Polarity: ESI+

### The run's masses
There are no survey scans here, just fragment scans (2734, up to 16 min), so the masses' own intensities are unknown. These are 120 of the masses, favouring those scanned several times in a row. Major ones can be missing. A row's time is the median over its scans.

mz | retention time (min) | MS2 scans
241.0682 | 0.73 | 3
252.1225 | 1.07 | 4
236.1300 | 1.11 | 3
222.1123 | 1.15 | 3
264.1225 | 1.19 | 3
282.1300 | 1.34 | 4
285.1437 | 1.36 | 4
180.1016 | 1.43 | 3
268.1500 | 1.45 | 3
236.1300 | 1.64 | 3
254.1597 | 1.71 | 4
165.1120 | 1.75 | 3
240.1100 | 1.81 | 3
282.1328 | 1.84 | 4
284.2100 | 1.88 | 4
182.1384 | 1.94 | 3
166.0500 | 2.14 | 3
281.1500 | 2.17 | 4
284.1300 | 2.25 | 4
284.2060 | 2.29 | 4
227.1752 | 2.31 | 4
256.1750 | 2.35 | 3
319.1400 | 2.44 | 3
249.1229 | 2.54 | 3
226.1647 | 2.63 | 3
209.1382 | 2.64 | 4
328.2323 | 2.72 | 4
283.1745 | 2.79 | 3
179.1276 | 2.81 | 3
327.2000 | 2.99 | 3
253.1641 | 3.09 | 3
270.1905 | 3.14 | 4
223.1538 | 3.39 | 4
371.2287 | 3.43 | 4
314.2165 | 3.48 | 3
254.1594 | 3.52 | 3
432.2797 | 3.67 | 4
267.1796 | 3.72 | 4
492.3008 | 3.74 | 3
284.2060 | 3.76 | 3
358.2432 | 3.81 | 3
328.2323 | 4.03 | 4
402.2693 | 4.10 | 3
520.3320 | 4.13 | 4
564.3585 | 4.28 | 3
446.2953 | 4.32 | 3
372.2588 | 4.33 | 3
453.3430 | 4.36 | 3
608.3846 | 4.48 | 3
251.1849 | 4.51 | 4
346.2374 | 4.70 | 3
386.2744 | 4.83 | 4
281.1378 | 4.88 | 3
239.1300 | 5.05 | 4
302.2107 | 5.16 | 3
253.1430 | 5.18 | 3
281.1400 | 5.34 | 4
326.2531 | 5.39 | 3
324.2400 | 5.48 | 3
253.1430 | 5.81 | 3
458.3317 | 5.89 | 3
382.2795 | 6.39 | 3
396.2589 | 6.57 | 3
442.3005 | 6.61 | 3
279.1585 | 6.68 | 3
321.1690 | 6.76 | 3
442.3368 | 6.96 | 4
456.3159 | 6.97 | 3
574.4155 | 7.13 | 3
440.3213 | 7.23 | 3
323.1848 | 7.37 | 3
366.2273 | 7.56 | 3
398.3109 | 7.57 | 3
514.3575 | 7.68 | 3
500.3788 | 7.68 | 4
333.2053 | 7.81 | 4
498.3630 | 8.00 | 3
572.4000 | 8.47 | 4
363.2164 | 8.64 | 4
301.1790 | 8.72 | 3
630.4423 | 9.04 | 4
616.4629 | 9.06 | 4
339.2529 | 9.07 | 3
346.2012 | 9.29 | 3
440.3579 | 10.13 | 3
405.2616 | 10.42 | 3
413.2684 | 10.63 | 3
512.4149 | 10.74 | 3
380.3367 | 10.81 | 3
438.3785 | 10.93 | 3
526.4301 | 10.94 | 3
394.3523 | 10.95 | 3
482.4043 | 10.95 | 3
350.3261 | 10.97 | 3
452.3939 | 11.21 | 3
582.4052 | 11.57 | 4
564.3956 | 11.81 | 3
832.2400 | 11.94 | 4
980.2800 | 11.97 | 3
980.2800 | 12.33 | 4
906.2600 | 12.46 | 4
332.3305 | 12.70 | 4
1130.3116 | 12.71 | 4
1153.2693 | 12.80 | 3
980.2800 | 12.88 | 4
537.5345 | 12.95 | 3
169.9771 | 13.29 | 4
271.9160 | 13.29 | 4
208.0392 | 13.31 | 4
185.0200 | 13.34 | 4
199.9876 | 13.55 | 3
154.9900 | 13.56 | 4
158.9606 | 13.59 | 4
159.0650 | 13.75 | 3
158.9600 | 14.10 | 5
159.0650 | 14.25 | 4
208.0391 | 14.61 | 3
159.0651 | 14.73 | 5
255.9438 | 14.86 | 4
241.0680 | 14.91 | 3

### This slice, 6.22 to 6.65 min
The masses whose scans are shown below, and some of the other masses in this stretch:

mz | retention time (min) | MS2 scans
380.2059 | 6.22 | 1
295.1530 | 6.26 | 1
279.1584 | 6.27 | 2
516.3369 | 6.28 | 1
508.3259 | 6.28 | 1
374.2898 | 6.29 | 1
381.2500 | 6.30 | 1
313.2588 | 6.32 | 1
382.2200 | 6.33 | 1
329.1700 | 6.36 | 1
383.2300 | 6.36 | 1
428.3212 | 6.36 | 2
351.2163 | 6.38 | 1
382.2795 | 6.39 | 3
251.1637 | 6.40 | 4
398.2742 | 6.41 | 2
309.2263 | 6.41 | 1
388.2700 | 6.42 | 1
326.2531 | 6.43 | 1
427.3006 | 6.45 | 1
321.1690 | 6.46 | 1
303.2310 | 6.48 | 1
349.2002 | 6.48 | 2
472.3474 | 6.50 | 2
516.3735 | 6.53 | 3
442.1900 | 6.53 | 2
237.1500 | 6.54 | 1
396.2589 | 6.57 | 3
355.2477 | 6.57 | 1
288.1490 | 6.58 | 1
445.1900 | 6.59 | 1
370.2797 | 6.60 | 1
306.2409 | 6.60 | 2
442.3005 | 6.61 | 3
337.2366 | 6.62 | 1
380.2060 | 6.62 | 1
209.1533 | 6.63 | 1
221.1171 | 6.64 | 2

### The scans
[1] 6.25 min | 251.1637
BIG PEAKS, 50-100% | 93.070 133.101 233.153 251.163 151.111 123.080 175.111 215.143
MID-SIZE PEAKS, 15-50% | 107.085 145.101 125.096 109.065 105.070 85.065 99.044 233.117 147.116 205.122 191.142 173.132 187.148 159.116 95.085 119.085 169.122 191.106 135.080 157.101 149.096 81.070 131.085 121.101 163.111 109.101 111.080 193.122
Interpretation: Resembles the [M+H-H2O]+ spectrum of Walleminone (C=C1CC(O)C(O)C(C)C(=O)CC2C1CC2(C)C, m/z 235.1693); the precursor differs by +O. 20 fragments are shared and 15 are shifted. That gives C15H23O3+. The formula is firmer than the structure.
Peaks:
  81.070 C6H9+
  85.065 C5H9O+
  93.070 C7H9+
  95.085 C7H11+
  99.044 C5H7O2+
  105.070 C8H9+
  107.085 C8H11+
  109.065 C7H9O+
  109.101 C8H13+
  111.080 C7H11O+
  119.085 C9H11+
  123.080 C8H11O+
  125.096 C8H13O+
  131.085 C10H11+
  135.080 C9H11O+
  149.096 C10H13O+
  151.111 C10H15O+
  157.101 C12H13+
  163.111 C11H15O+
  173.132 C13H17+
  175.111 C12H15O+
  191.106 C12H15O2+
  191.142 C13H19O+
  193.122 C12H17O2+
  215.143 C15H19O+
  233.153 C15H21O2+
  251.163 C15H23O3+ (precursor)

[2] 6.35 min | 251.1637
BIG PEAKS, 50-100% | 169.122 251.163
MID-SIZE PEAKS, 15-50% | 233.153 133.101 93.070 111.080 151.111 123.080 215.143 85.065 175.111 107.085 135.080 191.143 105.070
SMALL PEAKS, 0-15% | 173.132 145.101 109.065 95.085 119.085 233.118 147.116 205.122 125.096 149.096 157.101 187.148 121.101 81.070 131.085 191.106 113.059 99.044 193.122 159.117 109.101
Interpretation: Composition C15H23O3+; not identified further.
Peaks:
  81.070 C6H9+
  85.065 C5H9O+
  93.070 C7H9+
  95.085 C7H11+
  99.044 C5H7O2+
  105.070 C8H9+
  107.085 C8H11+
  109.065 C7H9O+
  109.101 C8H13+
  111.080 C7H11O+
  113.059 C6H9O2+
  119.085 C9H11+
  123.080 C8H11O+
  125.096 C8H13O+
  131.085 C10H11+
  135.080 C9H11O+
  149.096 C10H13O+
  151.111 C10H15O+
  157.101 C12H13+
  169.122 C10H17O2+
  173.132 C13H17+
  175.111 C12H15O+
  187.148 C14H19+
  191.106 C12H15O2+
  191.143 C13H19O+
  193.122 C12H17O2+
  205.122 C13H17O2+
  215.143 C15H19O+
  233.153 C15H21O2+
  251.163 C15H23O3+ (precursor)

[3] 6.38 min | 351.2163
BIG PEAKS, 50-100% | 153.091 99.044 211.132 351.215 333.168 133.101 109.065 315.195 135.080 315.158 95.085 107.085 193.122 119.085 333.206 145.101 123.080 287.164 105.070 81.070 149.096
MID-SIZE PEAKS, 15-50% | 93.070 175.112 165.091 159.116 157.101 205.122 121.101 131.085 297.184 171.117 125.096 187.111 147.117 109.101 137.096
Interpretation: Composition C20H31O5+; not identified further.
Peaks:
  81.070 C6H9+
  93.070 C7H9+
  95.085 C7H11+
  99.044 C5H7O2+
  105.070 C8H9+
  107.085 C8H11+
  109.065 C7H9O+
  109.101 C8H13+
  119.085 C9H11+
  123.080 C8H11O+
  125.096 C8H13O+
  131.085 C10H11+
  135.080 C9H11O+
  137.096 C9H13O+
  149.096 C10H13O+
  153.091 C9H13O2+
  157.101 C12H13+
  165.091 C10H13O2+
  171.117 C13H15+
  175.112 C12H15O+
  187.111 C13H15O+
  193.122 C12H17O2+
  205.122 C13H17O2+
  211.132 C12H19O3+
  287.164 C18H23O3+
  297.184 C20H25O2+
  315.195 C20H27O3+
  333.206 C20H29O4+
  351.215 C20H31O5+ (precursor)

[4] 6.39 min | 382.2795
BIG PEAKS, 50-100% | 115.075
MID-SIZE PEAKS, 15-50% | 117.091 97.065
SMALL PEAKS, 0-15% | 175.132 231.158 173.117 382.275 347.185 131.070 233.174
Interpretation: Ion C18H40NO7+, likely [M+NH4]+ of C18H36O7; structure open. Likely class: Organooxygen compounds.
Peaks:
  97.065 C6H9O+
  115.075 C6H11O2+
  117.091 C6H13O2+
  173.117 C9H17O3+
  175.132 C9H19O3+
  382.275 C18H40NO7+ (precursor)
Possible structures for C18H36O7 [M+NH4]+ (probability):
  CC(O)COC(C)COC(C)COC(C)COC(C)COCC1CO1 (in silico): 0.07
  CC(O)COC(C)COCC(C)OCC(C)OCC1COC(C)(C)O1: 0.04
  CC(=O)COCC(C)OCC(C)OCC(C)OCC(C)OCC(C)O (in silico): 0.03
  not listed: 0.86

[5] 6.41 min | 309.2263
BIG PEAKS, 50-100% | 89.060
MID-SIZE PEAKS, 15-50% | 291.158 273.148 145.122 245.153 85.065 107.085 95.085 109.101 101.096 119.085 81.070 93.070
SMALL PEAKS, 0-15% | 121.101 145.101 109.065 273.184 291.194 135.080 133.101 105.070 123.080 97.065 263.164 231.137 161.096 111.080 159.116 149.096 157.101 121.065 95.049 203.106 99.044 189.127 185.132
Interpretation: Ion C15H33O6+, likely [M+H]+ of C15H32O6; structure open. Likely class: Organooxygen compounds.
Peaks:
  81.070 C6H9+
  85.065 C5H9O+
  89.060 C4H9O2+
  93.070 C7H9+
  95.049 C6H7O+
  95.085 C7H11+
  97.065 C6H9O+
  99.044 C5H7O2+
  101.096 C6H13O+
  105.070 C8H9+
  107.085 C8H11+
  109.065 C7H9O+
  109.101 C8H13+
  111.080 C7H11O+
  119.085 C9H11+
  121.065 C8H9O+
  123.080 C8H11O+
  135.080 C9H11O+
  145.122 C8H17O2+
  149.096 C10H13O+
  157.101 C12H13+
  161.096 C11H13O+

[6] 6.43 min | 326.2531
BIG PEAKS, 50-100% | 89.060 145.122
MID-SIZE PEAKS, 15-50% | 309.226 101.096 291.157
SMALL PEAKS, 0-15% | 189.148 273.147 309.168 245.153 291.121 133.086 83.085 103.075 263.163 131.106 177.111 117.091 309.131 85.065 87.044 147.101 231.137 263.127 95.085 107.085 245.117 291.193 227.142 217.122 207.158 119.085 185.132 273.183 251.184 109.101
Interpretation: Elutes with scan 5, and the two masses fit one molecule, C15H32O6, as [M+H]+ there and [M+NH4]+ here. That would make the ion C15H36NO6+.
Peaks:
  83.085 C6H11+
  85.065 C5H9O+
  87.044 C4H7O2+
  89.060 C4H9O2+
  101.096 C6H13O+
  103.075 C5H11O2+
  117.091 C6H13O2+
  131.106 C7H15O2+
  145.122 C8H17O2+
  147.101 C7H15O3+
  177.111 C8H17O4+
  309.226 C15H33O6+
Possible structures for C15H32O6 [M+NH4]+ (probability):
  CCCCOCCOCCOCCOCCOCCCO (in silico): 0.09
  CCCCOCCOCCOCCOCCOCC(C)O (in silico): 0.03
  not listed: 0.88

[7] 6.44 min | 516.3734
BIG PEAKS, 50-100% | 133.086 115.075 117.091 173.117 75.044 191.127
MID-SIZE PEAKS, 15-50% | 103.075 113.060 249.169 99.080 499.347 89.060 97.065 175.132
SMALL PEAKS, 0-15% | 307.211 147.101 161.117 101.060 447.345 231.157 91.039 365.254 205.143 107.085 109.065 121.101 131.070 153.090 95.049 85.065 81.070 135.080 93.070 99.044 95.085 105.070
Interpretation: Ion C24H54NO10+, likely [M+NH4]+ of C24H50O10; structure open.
Peaks:
  75.044 C3H7O2+
  81.070 C6H9+
  85.065 C5H9O+
  89.060 C4H9O2+
  91.039 C3H7O3+
  93.070 C7H9+
  95.049 C6H7O+
  95.085 C7H11+
  97.065 C6H9O+
  99.044 C5H7O2+
  99.080 C6H11O+
  101.060 C5H9O2+
  103.075 C5H11O2+
  105.070 C8H9+
  107.085 C8H11+
  109.065 C7H9O+
  113.060 C6H9O2+
  115.075 C6H11O2+
  117.091 C6H13O2+
  131.070 C6H11O3+
  135.080 C9H11O+
  147.101 C7H15O3+
  153.090 C9H13O2+
  161.117 C8H17O3+
  173.117 C9H17O3+
  175.132 C9H19O3+
  191.127 C9H19O4+
  205.143 C10H21O4+
  249.169 C12H25O5+
  499.347 C24H51O10+

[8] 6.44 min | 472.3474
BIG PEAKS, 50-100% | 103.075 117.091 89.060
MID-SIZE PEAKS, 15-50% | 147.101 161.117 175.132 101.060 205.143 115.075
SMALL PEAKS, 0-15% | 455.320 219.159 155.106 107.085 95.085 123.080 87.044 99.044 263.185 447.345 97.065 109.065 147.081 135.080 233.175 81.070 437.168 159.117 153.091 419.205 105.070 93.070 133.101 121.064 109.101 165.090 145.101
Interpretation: Ion C22H50NO9+, likely [M+NH4]+ of C22H46O9; structure open. Likely class: Organooxygen compounds.
Peaks:
  81.070 C6H9+
  87.044 C4H7O2+
  89.060 C4H9O2+
  93.070 C7H9+
  95.085 C7H11+
  97.065 C6H9O+
  99.044 C5H7O2+
  101.060 C5H9O2+
  103.075 C5H11O2+
  105.070 C8H9+
  107.085 C8H11+
  109.065 C7H9O+
  109.101 C8H13+
  115.075 C6H11O2+
  117.091 C6H13O2+
  121.064 C8H9O+
  123.080 C8H11O+
  135.080 C9H11O+
  147.101 C7H15O3+
  153.091 C9H13O2+
  155.106 C9H15O2+
  161.117 C8H17O3+
  165.090 C10H13O2+
  175.132 C9H19O3+
  205.143 C10H21O4+
  219.159 C11H23O4+
  233.175 C12H25O4+
  455.320 C22H47O9+
Possible structures for C22H46O9 [M+NH4]+ (probability):
  OCCCOCCCOCCCOCCCOCCCOCCCOCCOCCO (in silico): 0.09
  CC(CO)OCC(C)OCC(C)OCC(C)OCC(C)OCC(C)OCCOCCO (in silico): 0.03
  not listed: 0.88

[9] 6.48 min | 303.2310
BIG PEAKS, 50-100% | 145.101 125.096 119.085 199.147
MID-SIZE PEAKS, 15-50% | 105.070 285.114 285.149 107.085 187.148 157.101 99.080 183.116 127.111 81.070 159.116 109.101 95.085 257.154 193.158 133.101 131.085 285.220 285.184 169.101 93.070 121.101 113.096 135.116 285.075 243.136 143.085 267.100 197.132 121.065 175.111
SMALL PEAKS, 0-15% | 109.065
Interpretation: Composition C20H31O2+; not identified further.
Peaks:
  81.070 C6H9+
  93.070 C7H9+
  95.085 C7H11+
  99.080 C6H11O+
  105.070 C8H9+
  107.085 C8H11+
  109.065 C7H9O+
  109.101 C8H13+
  113.096 C7H13O+
  119.085 C9H11+
  121.065 C8H9O+
  125.096 C8H13O+
  127.111 C8H15O+
  131.085 C10H11+
  135.116 C10H15+
  143.085 C11H11+
  157.101 C12H13+
  175.111 C12H15O+
  187.148 C14H19+
  193.158 C13H21O+
  199.147 C15H19+
  285.220 C20H29O+

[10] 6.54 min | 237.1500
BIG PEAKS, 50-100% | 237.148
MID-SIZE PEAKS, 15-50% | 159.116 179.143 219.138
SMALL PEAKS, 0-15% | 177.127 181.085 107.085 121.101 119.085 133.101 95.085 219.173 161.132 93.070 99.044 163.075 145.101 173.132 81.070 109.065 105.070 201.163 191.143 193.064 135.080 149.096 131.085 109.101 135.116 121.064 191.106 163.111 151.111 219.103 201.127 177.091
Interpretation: Composition C14H21O3+; not identified further.
Peaks:
  81.070 C6H9+
  93.070 C7H9+
  95.085 C7H11+
  99.044 C5H7O2+
  105.070 C8H9+
  107.085 C8H11+
  109.065 C7H9O+
  109.101 C8H13+
  119.085 C9H11+
  121.064 C8H9O+
  131.085 C10H11+
  135.080 C9H11O+
  135.116 C10H15+
  149.096 C10H13O+
  151.111 C10H15O+
  161.132 C12H17+
  163.075 C10H11O2+
  163.111 C11H15O+
  173.132 C13H17+
  177.091 C11H13O2+
  177.127 C12H17O+
  179.143 C12H19O+
  181.085 C10H13O3+
  191.106 C12H15O2+
  191.143 C13H19O+
  201.127 C14H17O+
  219.138 C14H19O2+
  237.148 C14H21O3+ (precursor)

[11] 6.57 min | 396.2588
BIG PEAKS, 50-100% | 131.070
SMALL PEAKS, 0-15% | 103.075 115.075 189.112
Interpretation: Best ion formula, uncertain: C18H38NO8+.
Peaks:
  103.075 C5H11O2+
  115.075 C6H11O2+
  131.070 C6H11O3+
  189.112 C9H17O4+

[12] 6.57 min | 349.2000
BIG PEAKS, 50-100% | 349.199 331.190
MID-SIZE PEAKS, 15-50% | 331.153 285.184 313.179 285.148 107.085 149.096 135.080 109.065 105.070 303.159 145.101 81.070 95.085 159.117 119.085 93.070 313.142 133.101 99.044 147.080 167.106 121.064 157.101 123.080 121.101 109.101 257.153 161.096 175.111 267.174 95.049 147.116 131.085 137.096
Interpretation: Ion C20H29O5+, likely [M+H]+ of C20H28O5; structure open.
Peaks:
  81.070 C6H9+
  93.070 C7H9+
  95.049 C6H7O+
  95.085 C7H11+
  99.044 C5H7O2+
  105.070 C8H9+
  107.085 C8H11+
  109.065 C7H9O+
  109.101 C8H13+
  119.085 C9H11+
  121.064 C8H9O+
  123.080 C8H11O+
  131.085 C10H11+
  135.080 C9H11O+
  137.096 C9H13O+
  147.080 C10H11O+
  149.096 C10H13O+
  157.101 C12H13+
  161.096 C11H13O+
  167.106 C10H15O2+
  175.111 C12H15O+
  257.153 C17H21O2+
  267.174 C19H23O+
  285.148 C18H21O3+
  285.184 C19H25O2+
  303.159 C18H23O4+
  313.179 C20H25O3+
  331.190 C20H27O4+
  349.199 C20H29O5+ (precursor)

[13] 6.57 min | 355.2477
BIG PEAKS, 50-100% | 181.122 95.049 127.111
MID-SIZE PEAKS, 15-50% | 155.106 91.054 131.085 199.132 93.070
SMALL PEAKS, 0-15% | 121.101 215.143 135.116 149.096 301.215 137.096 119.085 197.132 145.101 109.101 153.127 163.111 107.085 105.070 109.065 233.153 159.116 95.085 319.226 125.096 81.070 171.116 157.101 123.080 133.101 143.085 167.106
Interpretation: Best ion formula, uncertain: C20H35O5+.
Peaks:
  91.054 C7H7+
  93.070 C7H9+
  95.049 C6H7O+
  95.085 C7H11+
  105.070 C8H9+
  107.085 C8H11+
  109.065 C7H9O+
  109.101 C8H13+
  119.085 C9H11+
  127.111 C8H15O+
  131.085 C10H11+
  135.116 C10H15+
  137.096 C9H13O+
  149.096 C10H13O+
  153.127 C10H17O+
  155.106 C9H15O2+
  163.111 C11H15O+
  181.122 C11H17O2+
  199.132 C11H19O3+
  301.215 C20H29O2+
  319.226 C20H31O3+

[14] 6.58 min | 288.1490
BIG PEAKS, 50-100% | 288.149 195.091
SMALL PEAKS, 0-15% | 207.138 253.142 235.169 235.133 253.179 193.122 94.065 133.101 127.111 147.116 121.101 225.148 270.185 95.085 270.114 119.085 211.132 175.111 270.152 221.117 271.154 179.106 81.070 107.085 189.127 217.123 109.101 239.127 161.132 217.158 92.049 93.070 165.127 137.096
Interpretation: Tentatively C.I. Basic Red 9, N=C1C=CC(=C(c2ccc(N)cc2)c2ccc(N)cc2)C=C1 or a related isomer (C19H17N3, [M+H]+).
Peaks:
  81.070 C6H9+
  92.049 C6H6N+
  94.065 C6H8N+
  95.085 C7H11+
  107.085 C8H11+
  119.085 C9H11+
  195.091 C13H11N2+
  288.149 C19H18N3+ (precursor)
Possible structures for C19H17N3 [M+H]+ (probability):
  C.I. Basic Red 9, N=C1C=CC(=C(c2ccc(N)cc2)c2ccc(N)cc2)C=C1: 0.24
  Triphenylguanidine, c1ccc(N=C(Nc2ccccc2)Nc2ccccc2)cc1: 0.06
  N=C1C=CC(=C(c2cccc(N)c2)c2cccc(N)c2)C=C1: 0.04
  not listed: 0.66

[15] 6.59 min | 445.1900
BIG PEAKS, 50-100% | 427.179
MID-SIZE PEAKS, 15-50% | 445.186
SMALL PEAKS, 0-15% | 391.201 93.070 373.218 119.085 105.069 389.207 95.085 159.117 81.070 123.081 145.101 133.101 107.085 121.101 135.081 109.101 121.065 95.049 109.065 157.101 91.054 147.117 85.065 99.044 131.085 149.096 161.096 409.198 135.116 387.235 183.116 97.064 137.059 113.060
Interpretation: Best ion formula, uncertain: C23H35Cl2O4+.
Peaks:
  81.070 C6H9+
  91.054 C7H7+
  93.070 C7H9+
  95.049 C6H7O+
  95.085 C7H11+
  105.069 C8H9+
  107.085 C8H11+
  109.065 C7H9O+
  109.101 C8H13+
  119.085 C9H11+
  121.065 C8H9O+
  123.081 C8H11O+
  135.081 C9H11O+
  157.101 C12H13+
  391.201 C23H32ClO3+
  427.179 C23H33Cl2O3+
  445.186 C23H35Cl2O4+ (precursor)
Possible structures for C23H34Cl2O4 [M+H]+ (probability):
  C=CC(=CC=C(C)C(C)(C)C1C=C=C(OCC(O)CCl)CCC1)OCC(O)CCl: 0.18
  not listed: 0.82

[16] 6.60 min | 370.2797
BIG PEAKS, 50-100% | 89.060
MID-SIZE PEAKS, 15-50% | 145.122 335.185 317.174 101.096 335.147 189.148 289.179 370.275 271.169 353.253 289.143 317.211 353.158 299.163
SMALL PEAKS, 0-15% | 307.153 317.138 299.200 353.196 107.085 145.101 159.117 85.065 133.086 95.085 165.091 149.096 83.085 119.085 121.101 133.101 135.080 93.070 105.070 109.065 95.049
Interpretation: Precursor loses NH3 to 353.253. Small ions: 165.091 C10H13O2+, 149.096 C10H13O+, 145.122 C8H17O2+, 135.080 C9H11O+, 119.085 C9H11+, 109.065 C7H9O+, 107.085 C8H11+, 105.070 C8H9+, 101.096 C6H13O+, 95.085 C7H11+, 95.049 C6H7O+, 93.070 C7H9+, 89.060 C4H9O2+, 85.065 C5H9O+, 83.085 C6H11+. Possible markers: 89.060 (polyethylene glycol unit).

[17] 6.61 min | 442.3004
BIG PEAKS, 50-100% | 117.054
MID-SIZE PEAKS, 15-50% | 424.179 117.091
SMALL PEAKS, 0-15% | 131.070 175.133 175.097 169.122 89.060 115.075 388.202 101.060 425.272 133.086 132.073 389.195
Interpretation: Ion C20H44NO9+, likely [M+NH4]+ of C20H40O9; structure open.
Peaks:
  89.060 C4H9O2+
  101.060 C5H9O2+
  115.075 C6H11O2+
  117.054 C5H9O3+
  117.091 C6H13O2+
  131.070 C6H11O3+
  169.122 C10H17O2+
  175.097 C8H15O4+
  175.133 C9H19O3+

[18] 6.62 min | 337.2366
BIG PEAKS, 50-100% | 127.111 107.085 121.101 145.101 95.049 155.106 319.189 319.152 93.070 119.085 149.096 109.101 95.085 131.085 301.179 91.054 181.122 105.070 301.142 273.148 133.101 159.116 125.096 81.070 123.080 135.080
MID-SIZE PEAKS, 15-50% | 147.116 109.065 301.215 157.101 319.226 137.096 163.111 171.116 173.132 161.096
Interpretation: Ion C20H33O4+, likely [M+H]+ of C20H32O4; structure open.
Peaks:
  81.070 C6H9+
  91.054 C7H7+
  93.070 C7H9+
  95.049 C6H7O+
  95.085 C7H11+
  105.070 C8H9+
  107.085 C8H11+
  109.065 C7H9O+
  109.101 C8H13+
  119.085 C9H11+
  123.080 C8H11O+
  125.096 C8H13O+
  127.111 C8H15O+
  131.085 C10H11+
  135.080 C9H11O+
  137.096 C9H13O+
  149.096 C10H13O+
  155.106 C9H15O2+
  157.101 C12H13+
  161.096 C11H13O+
  163.111 C11H15O+
  171.116 C13H15+
  173.132 C13H17+
  181.122 C11H17O2+
  301.215 C20H29O2+
  319.226 C20H31O3+

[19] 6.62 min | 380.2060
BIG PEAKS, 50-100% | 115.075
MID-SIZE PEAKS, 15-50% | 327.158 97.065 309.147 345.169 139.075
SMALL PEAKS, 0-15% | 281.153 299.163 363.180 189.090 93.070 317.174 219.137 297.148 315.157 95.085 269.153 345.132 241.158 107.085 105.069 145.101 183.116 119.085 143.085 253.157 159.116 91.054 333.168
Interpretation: Ion C20H30NO6+, likely [M+NH4]+ of C20H26O6; structure open.
Peaks:
  93.070 C7H9+
  95.085 C7H11+
  97.065 C6H9O+
  115.075 C6H11O2+
  139.075 C8H11O2+
  189.090 C12H13O2+
  219.137 C14H19O2+
  269.153 C18H21O2+
  281.153 C19H21O2+
  297.148 C19H21O3+
  299.163 C19H23O3+
  309.147 C20H21O3+
  315.157 C19H23O4+
  317.174 C19H25O4+
  327.158 C20H23O4+
  345.169 C20H25O5+
  363.180 C20H27O6+
Possible structures for C20H26O6 [M+NH4]+ (probability):
  Enmein, C=C1C(=O)C23CC1CCC2C12COC(O)C1C(C)(C)C(O)CC2OC3=O: 0.19
  CC1CC2OC(=O)C3(C)C(=O)CCC(C)(C23)C1(O)CCC1C=COC1=O: 0.04
  not listed: 0.77

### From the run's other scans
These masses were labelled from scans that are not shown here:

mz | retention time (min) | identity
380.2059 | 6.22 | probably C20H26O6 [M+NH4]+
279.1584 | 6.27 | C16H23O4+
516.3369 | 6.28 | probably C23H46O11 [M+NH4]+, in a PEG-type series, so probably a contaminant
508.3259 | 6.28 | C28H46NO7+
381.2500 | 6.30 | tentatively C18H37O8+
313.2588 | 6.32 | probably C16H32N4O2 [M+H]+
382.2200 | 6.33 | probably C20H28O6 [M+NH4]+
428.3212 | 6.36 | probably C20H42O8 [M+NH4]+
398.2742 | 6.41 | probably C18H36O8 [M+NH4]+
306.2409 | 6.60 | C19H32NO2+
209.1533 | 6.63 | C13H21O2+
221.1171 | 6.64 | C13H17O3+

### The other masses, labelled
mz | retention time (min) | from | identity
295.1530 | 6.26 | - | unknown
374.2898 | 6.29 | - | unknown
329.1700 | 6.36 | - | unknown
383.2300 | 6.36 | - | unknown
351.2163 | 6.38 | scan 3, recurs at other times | C20H31O5+ (perhaps background, or a peak's tail)
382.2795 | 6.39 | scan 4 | probably C18H36O7 [M+NH4]+
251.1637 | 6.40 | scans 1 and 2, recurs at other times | C15H23O3+ (perhaps background, or a peak's tail)
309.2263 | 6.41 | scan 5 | probably C15H32O6 [M+H]+
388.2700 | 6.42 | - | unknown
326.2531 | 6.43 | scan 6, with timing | probably [M+NH4]+ of the molecule that gives 309.2263 (C15H32O6)
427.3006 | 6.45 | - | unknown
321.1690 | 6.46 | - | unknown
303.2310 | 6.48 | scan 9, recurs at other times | C20H31O2+ (perhaps background, or a peak's tail)
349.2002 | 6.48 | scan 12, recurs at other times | probably C20H28O5 [M+H]+ (perhaps background, or a peak's tail)
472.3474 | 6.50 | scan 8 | probably C22H46O9 [M+NH4]+
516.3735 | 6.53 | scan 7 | probably C24H50O10 [M+NH4]+
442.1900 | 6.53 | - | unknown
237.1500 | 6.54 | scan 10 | C14H21O3+
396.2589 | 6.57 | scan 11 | tentatively C18H38NO8+
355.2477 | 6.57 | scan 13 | tentatively C20H35O5+
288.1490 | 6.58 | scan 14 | tentatively C.I. Basic Red 9 or an isomer, C19H17N3 [M+H]+, usually a lab contaminant
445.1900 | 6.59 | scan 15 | tentatively C23H35Cl2O4+
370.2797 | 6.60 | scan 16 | unknown
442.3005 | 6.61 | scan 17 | probably C20H40O9 [M+NH4]+
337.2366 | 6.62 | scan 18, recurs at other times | probably C20H32O4 [M+H]+ (perhaps background, or a peak's tail)
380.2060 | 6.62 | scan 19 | probably C20H26O6 [M+NH4]+

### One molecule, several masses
- At 6.41 min, 2 masses probably come from one molecule, C15H32O6: 309.2263 [M+H]+ and 326.2531 [M+NH4]+.